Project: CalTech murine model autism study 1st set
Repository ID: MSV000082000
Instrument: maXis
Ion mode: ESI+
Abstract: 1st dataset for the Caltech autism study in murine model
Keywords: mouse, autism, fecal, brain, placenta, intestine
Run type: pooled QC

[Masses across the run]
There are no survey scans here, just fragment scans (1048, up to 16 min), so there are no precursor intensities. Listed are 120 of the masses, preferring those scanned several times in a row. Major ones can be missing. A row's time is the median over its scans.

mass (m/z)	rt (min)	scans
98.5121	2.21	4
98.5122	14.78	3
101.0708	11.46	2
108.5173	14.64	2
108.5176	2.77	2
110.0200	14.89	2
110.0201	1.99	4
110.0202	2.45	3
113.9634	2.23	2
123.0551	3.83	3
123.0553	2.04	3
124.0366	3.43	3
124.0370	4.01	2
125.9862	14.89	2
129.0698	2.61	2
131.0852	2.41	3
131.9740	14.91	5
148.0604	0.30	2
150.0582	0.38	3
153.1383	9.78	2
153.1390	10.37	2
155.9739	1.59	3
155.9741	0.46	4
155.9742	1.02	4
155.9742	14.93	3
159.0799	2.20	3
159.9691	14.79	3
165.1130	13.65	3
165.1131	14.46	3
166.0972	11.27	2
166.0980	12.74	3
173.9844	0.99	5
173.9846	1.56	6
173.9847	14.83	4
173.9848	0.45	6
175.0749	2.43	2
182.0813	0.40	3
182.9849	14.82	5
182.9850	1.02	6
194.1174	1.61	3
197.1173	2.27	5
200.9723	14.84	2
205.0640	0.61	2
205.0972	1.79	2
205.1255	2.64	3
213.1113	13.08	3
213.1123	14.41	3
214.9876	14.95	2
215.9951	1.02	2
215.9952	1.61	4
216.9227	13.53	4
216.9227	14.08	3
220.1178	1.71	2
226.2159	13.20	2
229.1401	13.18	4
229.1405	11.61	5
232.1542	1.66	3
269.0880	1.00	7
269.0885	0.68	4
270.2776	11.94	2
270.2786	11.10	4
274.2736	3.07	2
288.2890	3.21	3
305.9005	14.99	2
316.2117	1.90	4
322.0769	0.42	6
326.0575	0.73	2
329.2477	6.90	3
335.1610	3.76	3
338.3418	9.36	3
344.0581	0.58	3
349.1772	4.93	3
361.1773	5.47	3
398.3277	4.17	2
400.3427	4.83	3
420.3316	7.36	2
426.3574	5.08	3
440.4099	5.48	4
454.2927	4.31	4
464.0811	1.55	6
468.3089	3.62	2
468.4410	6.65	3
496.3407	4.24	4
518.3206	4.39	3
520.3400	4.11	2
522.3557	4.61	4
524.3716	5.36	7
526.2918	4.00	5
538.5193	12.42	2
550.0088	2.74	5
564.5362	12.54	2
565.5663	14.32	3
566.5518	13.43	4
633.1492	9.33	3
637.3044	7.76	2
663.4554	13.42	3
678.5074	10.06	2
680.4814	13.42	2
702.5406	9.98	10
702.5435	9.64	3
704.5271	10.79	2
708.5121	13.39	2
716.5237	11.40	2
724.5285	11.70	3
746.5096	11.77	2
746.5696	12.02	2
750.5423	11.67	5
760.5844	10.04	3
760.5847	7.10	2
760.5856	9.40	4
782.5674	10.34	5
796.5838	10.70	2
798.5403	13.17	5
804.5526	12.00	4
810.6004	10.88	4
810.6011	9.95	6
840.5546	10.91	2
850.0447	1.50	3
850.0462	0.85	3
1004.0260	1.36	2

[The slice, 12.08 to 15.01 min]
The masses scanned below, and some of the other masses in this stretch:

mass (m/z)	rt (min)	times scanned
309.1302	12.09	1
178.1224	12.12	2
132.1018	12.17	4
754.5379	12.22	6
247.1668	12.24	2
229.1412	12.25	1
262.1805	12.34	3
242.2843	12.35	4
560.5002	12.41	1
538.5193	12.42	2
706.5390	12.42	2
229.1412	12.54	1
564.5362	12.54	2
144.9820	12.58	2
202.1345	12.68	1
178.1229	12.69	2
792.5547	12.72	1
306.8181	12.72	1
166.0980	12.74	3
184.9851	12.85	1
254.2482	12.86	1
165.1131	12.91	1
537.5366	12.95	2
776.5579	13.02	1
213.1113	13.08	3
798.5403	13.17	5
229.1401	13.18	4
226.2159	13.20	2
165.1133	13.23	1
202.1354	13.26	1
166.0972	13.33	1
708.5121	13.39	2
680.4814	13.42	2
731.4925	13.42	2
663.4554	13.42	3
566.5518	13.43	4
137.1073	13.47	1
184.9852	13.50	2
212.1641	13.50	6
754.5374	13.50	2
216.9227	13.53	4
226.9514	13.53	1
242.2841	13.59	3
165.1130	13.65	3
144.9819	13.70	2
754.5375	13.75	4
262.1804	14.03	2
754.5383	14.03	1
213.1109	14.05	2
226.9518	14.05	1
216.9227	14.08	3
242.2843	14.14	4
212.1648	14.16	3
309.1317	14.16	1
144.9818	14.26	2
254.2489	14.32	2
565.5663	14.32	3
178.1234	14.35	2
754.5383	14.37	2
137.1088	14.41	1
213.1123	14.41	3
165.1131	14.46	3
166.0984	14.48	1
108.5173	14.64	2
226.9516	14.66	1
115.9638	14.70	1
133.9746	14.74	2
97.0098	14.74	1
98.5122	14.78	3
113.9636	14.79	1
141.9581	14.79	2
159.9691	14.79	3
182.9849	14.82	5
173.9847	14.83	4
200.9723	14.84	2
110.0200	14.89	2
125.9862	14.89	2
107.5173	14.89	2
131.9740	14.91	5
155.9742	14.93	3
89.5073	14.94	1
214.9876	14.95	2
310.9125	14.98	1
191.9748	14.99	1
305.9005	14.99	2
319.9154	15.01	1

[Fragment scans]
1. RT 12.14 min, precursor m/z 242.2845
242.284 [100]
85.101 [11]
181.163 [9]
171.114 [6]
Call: Ion formula C16H36N+; adduct and structure open.

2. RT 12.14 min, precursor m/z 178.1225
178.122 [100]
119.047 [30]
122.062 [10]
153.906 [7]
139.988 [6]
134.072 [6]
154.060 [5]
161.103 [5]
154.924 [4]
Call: Best ion formula, uncertain: C11H16NO+.

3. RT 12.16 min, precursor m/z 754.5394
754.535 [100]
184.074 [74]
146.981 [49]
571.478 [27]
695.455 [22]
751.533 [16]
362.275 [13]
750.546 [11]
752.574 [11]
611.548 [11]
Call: Best ion formula, uncertain: C42H77NO8P+.

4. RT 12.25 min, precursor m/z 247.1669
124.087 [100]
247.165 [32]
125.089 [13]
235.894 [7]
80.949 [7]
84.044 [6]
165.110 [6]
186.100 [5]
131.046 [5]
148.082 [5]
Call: Best ion formula, uncertain: C12H19N6+. This scan alone may not settle the call.
Assigned peaks: 124.087 = C6H10N3+ | 247.165 = C12H19N6+ (precursor)

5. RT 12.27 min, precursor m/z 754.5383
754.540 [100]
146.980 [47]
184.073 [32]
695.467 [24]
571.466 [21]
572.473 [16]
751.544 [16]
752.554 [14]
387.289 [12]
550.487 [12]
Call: Best ion formula, uncertain: C42H77NO8P+.

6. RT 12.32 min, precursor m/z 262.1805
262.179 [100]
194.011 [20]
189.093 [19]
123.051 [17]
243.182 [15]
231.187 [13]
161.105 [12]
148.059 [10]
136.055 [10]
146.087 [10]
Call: Best ion formula, uncertain: C16H24NO2+. This scan alone may not settle the call.

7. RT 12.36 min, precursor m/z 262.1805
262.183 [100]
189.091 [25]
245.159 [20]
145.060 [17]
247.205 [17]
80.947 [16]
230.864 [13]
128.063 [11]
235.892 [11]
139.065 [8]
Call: Best ion formula, uncertain: C16H24NO2+.

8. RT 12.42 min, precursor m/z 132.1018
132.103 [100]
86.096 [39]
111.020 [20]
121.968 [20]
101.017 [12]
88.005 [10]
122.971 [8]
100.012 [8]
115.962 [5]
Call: Ion C6H14NO2+, likely [M+H]+ of C6H13NO2; structure open.

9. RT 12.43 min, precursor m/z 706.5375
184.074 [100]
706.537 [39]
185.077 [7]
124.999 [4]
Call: Ion formula C38H77NO8P+; adduct and structure open. This scan alone may not settle the call.

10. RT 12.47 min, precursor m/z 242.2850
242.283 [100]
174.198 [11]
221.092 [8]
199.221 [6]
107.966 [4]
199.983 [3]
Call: Best ion formula, uncertain: C16H36N+.

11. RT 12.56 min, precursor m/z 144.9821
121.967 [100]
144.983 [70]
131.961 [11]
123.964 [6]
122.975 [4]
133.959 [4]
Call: Likely inorganic or metal-containing ion.

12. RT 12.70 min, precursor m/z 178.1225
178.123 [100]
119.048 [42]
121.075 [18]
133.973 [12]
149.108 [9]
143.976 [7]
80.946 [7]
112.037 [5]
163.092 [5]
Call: Best ion formula, uncertain: C11H16NO+.

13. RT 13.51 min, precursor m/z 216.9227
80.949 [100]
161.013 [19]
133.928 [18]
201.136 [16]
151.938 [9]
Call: Likely inorganic or metal-containing ion.

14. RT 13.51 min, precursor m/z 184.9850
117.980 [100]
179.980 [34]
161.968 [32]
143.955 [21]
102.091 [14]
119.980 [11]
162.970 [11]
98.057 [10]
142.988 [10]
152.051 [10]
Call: Likely inorganic or metal-containing ion.

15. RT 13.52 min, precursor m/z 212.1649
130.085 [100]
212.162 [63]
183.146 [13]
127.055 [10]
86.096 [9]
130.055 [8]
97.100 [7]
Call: Ion C12H22NO2+, likely [M+H]+ of C12H21NO2; structure open.
Candidates for C12H21NO2 [M+H]+, with the chance of each: cyclohexyl piperidine-1-carboxylate, O=C(OC1CCCCC1)N1CCCCC1 0.12 | something else 0.88
Assigned peaks: 86.096 = C5H12N+ | 97.100 = C7H13+ | 130.085 = C6H12NO2+ (loss of C6H10) | 212.162 = C12H22NO2+ (precursor)

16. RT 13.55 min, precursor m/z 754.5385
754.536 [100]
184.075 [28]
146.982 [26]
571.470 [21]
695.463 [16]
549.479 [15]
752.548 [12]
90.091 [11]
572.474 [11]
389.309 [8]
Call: Tentatively the lipid PC 34:4 (C42H77NO8P, [M]+).
Assigned peaks: 90.091 = C4H12NO+ | 184.075 = C12H10NO+ | 571.470 = C37H63O4+ | 572.474 = C37H64O4+• | 695.463 = C39H68O8P+ (loss of C3H9N) | 754.536 = C42H77NO8P+ (precursor)

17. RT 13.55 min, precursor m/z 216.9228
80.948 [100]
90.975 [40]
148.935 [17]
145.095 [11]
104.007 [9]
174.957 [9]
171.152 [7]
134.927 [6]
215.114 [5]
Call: Likely salt cluster ion: C2H2O4ClNa4+.

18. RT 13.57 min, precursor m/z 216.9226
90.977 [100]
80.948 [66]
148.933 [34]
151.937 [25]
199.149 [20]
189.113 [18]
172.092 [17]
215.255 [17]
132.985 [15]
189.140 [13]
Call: Likely inorganic or metal-containing ion.

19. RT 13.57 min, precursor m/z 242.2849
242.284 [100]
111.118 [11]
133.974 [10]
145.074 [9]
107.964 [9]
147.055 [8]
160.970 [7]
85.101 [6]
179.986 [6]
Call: Best ion formula, uncertain: C16H36N+.

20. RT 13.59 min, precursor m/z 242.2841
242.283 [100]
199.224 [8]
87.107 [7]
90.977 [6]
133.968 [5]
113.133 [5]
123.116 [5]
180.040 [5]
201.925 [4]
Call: Best ion formula, uncertain: C16H36N+.

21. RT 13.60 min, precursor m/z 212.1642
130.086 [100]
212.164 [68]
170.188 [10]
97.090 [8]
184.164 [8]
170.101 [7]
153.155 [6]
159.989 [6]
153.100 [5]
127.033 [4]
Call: Ion C12H22NO2+, likely [M+H]+ of C12H21NO2; structure open. This scan alone may not settle the call.
Candidates for C12H21NO2 [M+H]+, with the chance of each: cyclohexyl piperidine-2-carboxylate, O=C(OC1CCCCC1)C1CCCCN1 0.17 | 1-cyclohexylpiperidine-2-carboxylic acid, O=C(O)C1CCCCN1C1CCCCC1 0.07 | something else 0.76
Assigned peaks: 130.086 = C6H12NO2+ (loss of C6H10) | 212.164 = C12H22NO2+ (precursor)

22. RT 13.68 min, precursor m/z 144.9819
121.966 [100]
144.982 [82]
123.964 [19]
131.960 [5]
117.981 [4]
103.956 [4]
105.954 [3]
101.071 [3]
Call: Likely inorganic or metal-containing ion.

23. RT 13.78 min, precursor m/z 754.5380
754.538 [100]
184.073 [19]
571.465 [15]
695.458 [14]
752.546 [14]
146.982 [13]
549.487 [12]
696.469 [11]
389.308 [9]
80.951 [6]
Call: Likely the lipid PC 34:4 (C42H77NO8P, [M]+).

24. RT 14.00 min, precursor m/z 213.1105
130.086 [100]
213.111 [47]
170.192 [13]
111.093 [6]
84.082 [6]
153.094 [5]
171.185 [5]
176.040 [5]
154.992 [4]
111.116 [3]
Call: Not annotated.

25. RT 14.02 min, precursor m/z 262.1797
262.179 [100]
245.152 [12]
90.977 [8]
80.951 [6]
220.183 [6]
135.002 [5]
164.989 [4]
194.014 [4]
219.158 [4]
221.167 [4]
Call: Best ion formula, uncertain: C16H24NO2+.

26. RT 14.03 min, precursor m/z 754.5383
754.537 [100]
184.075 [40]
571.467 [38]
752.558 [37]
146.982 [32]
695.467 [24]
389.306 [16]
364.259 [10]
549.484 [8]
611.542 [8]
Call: Tentatively the lipid PC 34:4 (C42H77NO8P, [M]+).

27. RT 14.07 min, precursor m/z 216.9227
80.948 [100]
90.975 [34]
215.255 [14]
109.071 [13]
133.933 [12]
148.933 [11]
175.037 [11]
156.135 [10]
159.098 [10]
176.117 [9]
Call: Likely salt cluster ion: C2H2O4ClNa4+.

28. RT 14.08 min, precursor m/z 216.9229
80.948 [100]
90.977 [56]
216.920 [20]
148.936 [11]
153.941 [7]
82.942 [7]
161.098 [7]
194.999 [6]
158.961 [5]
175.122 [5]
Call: Likely salt cluster ion: C2H2O4ClNa4+.

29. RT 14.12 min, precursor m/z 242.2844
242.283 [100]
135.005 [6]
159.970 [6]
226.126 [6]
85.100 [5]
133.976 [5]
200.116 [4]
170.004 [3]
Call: Best ion formula, uncertain: C16H36N+.

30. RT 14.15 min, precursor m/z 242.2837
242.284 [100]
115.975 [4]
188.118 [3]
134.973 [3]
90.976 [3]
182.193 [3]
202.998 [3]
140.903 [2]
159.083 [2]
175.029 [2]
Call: Best ion formula, uncertain: C16H36N+.

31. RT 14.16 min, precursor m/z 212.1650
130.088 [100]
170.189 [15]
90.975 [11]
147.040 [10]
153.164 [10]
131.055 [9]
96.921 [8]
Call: Ion formula C12H22NO2+; adduct and structure open. This scan alone may not settle the call. Some main peaks are unassigned, so the spectrum may be mixed.

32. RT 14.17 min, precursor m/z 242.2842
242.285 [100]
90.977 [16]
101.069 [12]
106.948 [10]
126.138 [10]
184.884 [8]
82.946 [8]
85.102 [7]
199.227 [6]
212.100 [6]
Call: Ion formula C16H36N+; adduct and structure open.

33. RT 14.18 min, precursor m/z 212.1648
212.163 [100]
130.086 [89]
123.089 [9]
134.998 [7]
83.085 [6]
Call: Ion C12H22NO2+, likely [M+H]+ of C12H21NO2; structure open.
Candidates for C12H21NO2 [M+H]+, with the chance of each: 1-cyclohexylpiperidine-4-carboxylic acid, O=C(O)C1CCN(C2CCCCC2)CC1 0.08 | cyclohexyl piperidine-1-carboxylate, O=C(OC1CCCCC1)N1CCCCC1 0.04 | something else 0.88
Assigned peaks: 83.085 = C6H11+ | 130.086 = C6H12NO2+ (loss of C6H10) | 212.163 = C12H22NO2+ (precursor)

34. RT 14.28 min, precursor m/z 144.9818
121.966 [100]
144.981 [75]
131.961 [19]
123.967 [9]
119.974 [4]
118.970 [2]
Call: Likely inorganic or metal-containing ion.

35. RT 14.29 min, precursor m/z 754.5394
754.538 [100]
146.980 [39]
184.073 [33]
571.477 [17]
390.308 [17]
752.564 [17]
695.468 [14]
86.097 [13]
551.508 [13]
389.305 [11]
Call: Best ion formula, uncertain: C42H77NO8P+.

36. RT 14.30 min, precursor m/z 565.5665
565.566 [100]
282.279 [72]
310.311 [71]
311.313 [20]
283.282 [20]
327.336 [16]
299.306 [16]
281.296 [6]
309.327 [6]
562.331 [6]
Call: [M+H]+ of C36H72N2O2; a weak lead is N-[2-(hexadecanoylamino)ethyl]octadecanamide, CCCCCCCCCCCCCCCCCC(=O)NCCNC(=O)CCCCCCCCCCCCCCC or something close to it. This scan alone may not settle the call.
Assigned peaks: 281.296 = C18H37N2+ | 282.279 = C18H36NO+ | 299.306 = C18H39N2O+ | 309.327 = C20H41N2+ | 310.311 = C20H40NO+ | 327.336 = C20H43N2O+ | 565.566 = C36H73N2O2+ (precursor)

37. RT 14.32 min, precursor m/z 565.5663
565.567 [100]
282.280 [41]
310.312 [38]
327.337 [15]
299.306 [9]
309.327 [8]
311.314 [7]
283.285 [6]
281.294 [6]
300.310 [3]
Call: Ion formula C36H73N2O2+; adduct and structure open. This scan alone may not settle the call.

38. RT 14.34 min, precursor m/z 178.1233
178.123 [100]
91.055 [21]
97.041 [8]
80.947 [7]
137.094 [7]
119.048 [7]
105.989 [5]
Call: Ion formula C11H16NO+; adduct and structure open. This scan alone may not settle the call.

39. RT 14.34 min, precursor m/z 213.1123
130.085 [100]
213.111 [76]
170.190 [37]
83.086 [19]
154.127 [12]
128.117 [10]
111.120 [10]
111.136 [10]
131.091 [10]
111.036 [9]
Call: Unknown.

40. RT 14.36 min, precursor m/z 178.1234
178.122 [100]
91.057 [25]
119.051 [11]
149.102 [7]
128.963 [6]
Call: Ion formula C11H16NO+; adduct and structure open. This scan alone may not settle the call.

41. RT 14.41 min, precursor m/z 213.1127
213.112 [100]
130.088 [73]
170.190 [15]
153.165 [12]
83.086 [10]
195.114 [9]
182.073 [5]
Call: No annotation.

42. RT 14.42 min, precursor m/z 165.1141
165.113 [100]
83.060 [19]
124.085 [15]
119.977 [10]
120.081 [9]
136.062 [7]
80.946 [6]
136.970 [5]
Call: Best ion formula, uncertain: C8H13N4+. This scan alone may not settle the call.

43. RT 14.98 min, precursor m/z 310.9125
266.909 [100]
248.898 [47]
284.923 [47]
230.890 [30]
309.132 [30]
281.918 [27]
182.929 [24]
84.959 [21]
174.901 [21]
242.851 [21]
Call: Likely inorganic or metal-containing ion.

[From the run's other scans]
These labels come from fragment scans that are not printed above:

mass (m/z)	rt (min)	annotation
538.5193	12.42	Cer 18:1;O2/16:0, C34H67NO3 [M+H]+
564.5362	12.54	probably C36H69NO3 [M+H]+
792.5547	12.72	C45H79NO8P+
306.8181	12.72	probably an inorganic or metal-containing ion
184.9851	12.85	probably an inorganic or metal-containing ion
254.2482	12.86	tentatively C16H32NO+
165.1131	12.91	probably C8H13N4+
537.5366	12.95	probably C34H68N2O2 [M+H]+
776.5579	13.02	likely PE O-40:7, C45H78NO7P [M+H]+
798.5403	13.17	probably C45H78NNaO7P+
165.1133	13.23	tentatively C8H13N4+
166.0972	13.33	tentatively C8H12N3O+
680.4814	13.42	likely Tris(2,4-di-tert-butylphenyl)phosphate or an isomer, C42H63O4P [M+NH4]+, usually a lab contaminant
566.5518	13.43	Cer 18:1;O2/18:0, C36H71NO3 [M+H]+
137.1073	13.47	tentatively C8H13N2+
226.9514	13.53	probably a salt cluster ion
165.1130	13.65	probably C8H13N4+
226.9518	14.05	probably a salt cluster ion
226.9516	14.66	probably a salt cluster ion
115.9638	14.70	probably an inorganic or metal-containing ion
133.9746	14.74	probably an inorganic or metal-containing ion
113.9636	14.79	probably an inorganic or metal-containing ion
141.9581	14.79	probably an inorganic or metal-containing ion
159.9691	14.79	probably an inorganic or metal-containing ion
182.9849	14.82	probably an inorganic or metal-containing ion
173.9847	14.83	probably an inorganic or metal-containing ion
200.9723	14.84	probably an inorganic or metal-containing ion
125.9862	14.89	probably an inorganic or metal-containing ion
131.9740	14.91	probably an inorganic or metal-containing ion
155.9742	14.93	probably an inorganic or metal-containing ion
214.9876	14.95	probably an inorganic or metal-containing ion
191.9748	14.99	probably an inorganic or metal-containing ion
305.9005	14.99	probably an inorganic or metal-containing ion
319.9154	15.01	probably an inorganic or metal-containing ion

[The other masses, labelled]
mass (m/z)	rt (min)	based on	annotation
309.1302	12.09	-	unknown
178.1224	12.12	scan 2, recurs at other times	tentatively C11H16NO+ (perhaps background, or a peak's tail)
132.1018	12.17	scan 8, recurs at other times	probably C6H13NO2 [M+H]+ (perhaps background, or a peak's tail)
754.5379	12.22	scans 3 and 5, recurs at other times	tentatively C42H77NO8P+ (perhaps background, or a peak's tail)
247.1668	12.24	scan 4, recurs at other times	tentatively C12H19N6+ (perhaps background, or a peak's tail)
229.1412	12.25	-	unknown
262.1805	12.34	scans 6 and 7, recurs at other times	tentatively C16H24NO2+ (perhaps background, or a peak's tail)
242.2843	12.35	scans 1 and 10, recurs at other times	probably C16H36N+ (perhaps background, or a peak's tail)
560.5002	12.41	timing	probably [M+Na]+ of the molecule that gives 538.5193 (Cer 18:1;O2/16:0)
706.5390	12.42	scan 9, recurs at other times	probably C38H77NO8P+ (perhaps background, or a peak's tail)
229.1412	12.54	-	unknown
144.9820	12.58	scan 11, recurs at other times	probably an inorganic or metal-containing ion (perhaps background, or a peak's tail)
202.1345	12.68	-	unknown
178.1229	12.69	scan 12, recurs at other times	tentatively C11H16NO+ (perhaps background, or a peak's tail)
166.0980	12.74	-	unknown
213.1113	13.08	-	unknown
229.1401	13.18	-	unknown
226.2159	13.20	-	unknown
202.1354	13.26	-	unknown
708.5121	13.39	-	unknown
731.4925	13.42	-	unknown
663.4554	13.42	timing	probably [M+H]+ of the molecule that gives 680.4814 (likely Tris(2,4-di-tert-butylphenyl)phosphate or an isomer), usually a lab contaminant
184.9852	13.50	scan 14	probably an inorganic or metal-containing ion
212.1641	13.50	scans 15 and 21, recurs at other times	probably C12H21NO2 [M+H]+ (perhaps background, or a peak's tail)
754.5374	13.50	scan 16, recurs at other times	tentatively PC 34:4, C42H77NO8P [M]+ (perhaps background, or a peak's tail)
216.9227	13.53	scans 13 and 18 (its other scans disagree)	probably an inorganic or metal-containing ion
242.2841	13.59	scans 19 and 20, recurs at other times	tentatively C16H36N+ (perhaps background, or a peak's tail)
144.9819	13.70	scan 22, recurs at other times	probably an inorganic or metal-containing ion (perhaps background, or a peak's tail)
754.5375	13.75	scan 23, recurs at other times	likely PC 34:4, C42H77NO8P [M]+ (perhaps background, or a peak's tail)
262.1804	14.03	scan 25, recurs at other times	tentatively C16H24NO2+ (perhaps background, or a peak's tail)
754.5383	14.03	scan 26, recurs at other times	tentatively PC 34:4, C42H77NO8P [M]+ (perhaps background, or a peak's tail)
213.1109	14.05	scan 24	unknown
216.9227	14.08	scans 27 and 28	probably a salt cluster ion
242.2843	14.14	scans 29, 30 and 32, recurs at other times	tentatively C16H36N+ (perhaps background, or a peak's tail)
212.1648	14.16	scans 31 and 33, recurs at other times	probably C12H21NO2 [M+H]+ (perhaps background, or a peak's tail)
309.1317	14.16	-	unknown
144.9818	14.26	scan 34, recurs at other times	probably an inorganic or metal-containing ion (perhaps background, or a peak's tail)
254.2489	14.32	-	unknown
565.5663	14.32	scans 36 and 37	tentatively N-[2-(hexadecanoylamino)ethyl]octadecanamide or an isomer, C36H72N2O2 [M+H]+, usually a lab contaminant
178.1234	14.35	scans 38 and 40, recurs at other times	probably C11H16NO+ (perhaps background, or a peak's tail)
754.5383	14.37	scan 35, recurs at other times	tentatively C42H77NO8P+ (perhaps background, or a peak's tail)
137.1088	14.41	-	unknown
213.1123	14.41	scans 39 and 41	unknown
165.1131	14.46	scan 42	tentatively C8H13N4+
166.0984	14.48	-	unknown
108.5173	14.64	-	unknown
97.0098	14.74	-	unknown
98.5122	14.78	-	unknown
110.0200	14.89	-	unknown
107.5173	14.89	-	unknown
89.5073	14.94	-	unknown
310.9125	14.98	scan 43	probably an inorganic or metal-containing ion

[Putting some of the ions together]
- At 12.42 min, 2 masses probably come from one molecule, Cer 18:1;O2/16:0 (C34H67NO3): 538.5193 [M+H]+ and 560.5002 [M+Na]+.
- At 13.42 min, 2 masses probably come from one molecule, likely Tris(2,4-di-tert-butylphenyl)phosphate or an isomer (C42H63O4P), usually a lab contaminant: 680.4814 [M+NH4]+ and 663.4554 [M+H]+.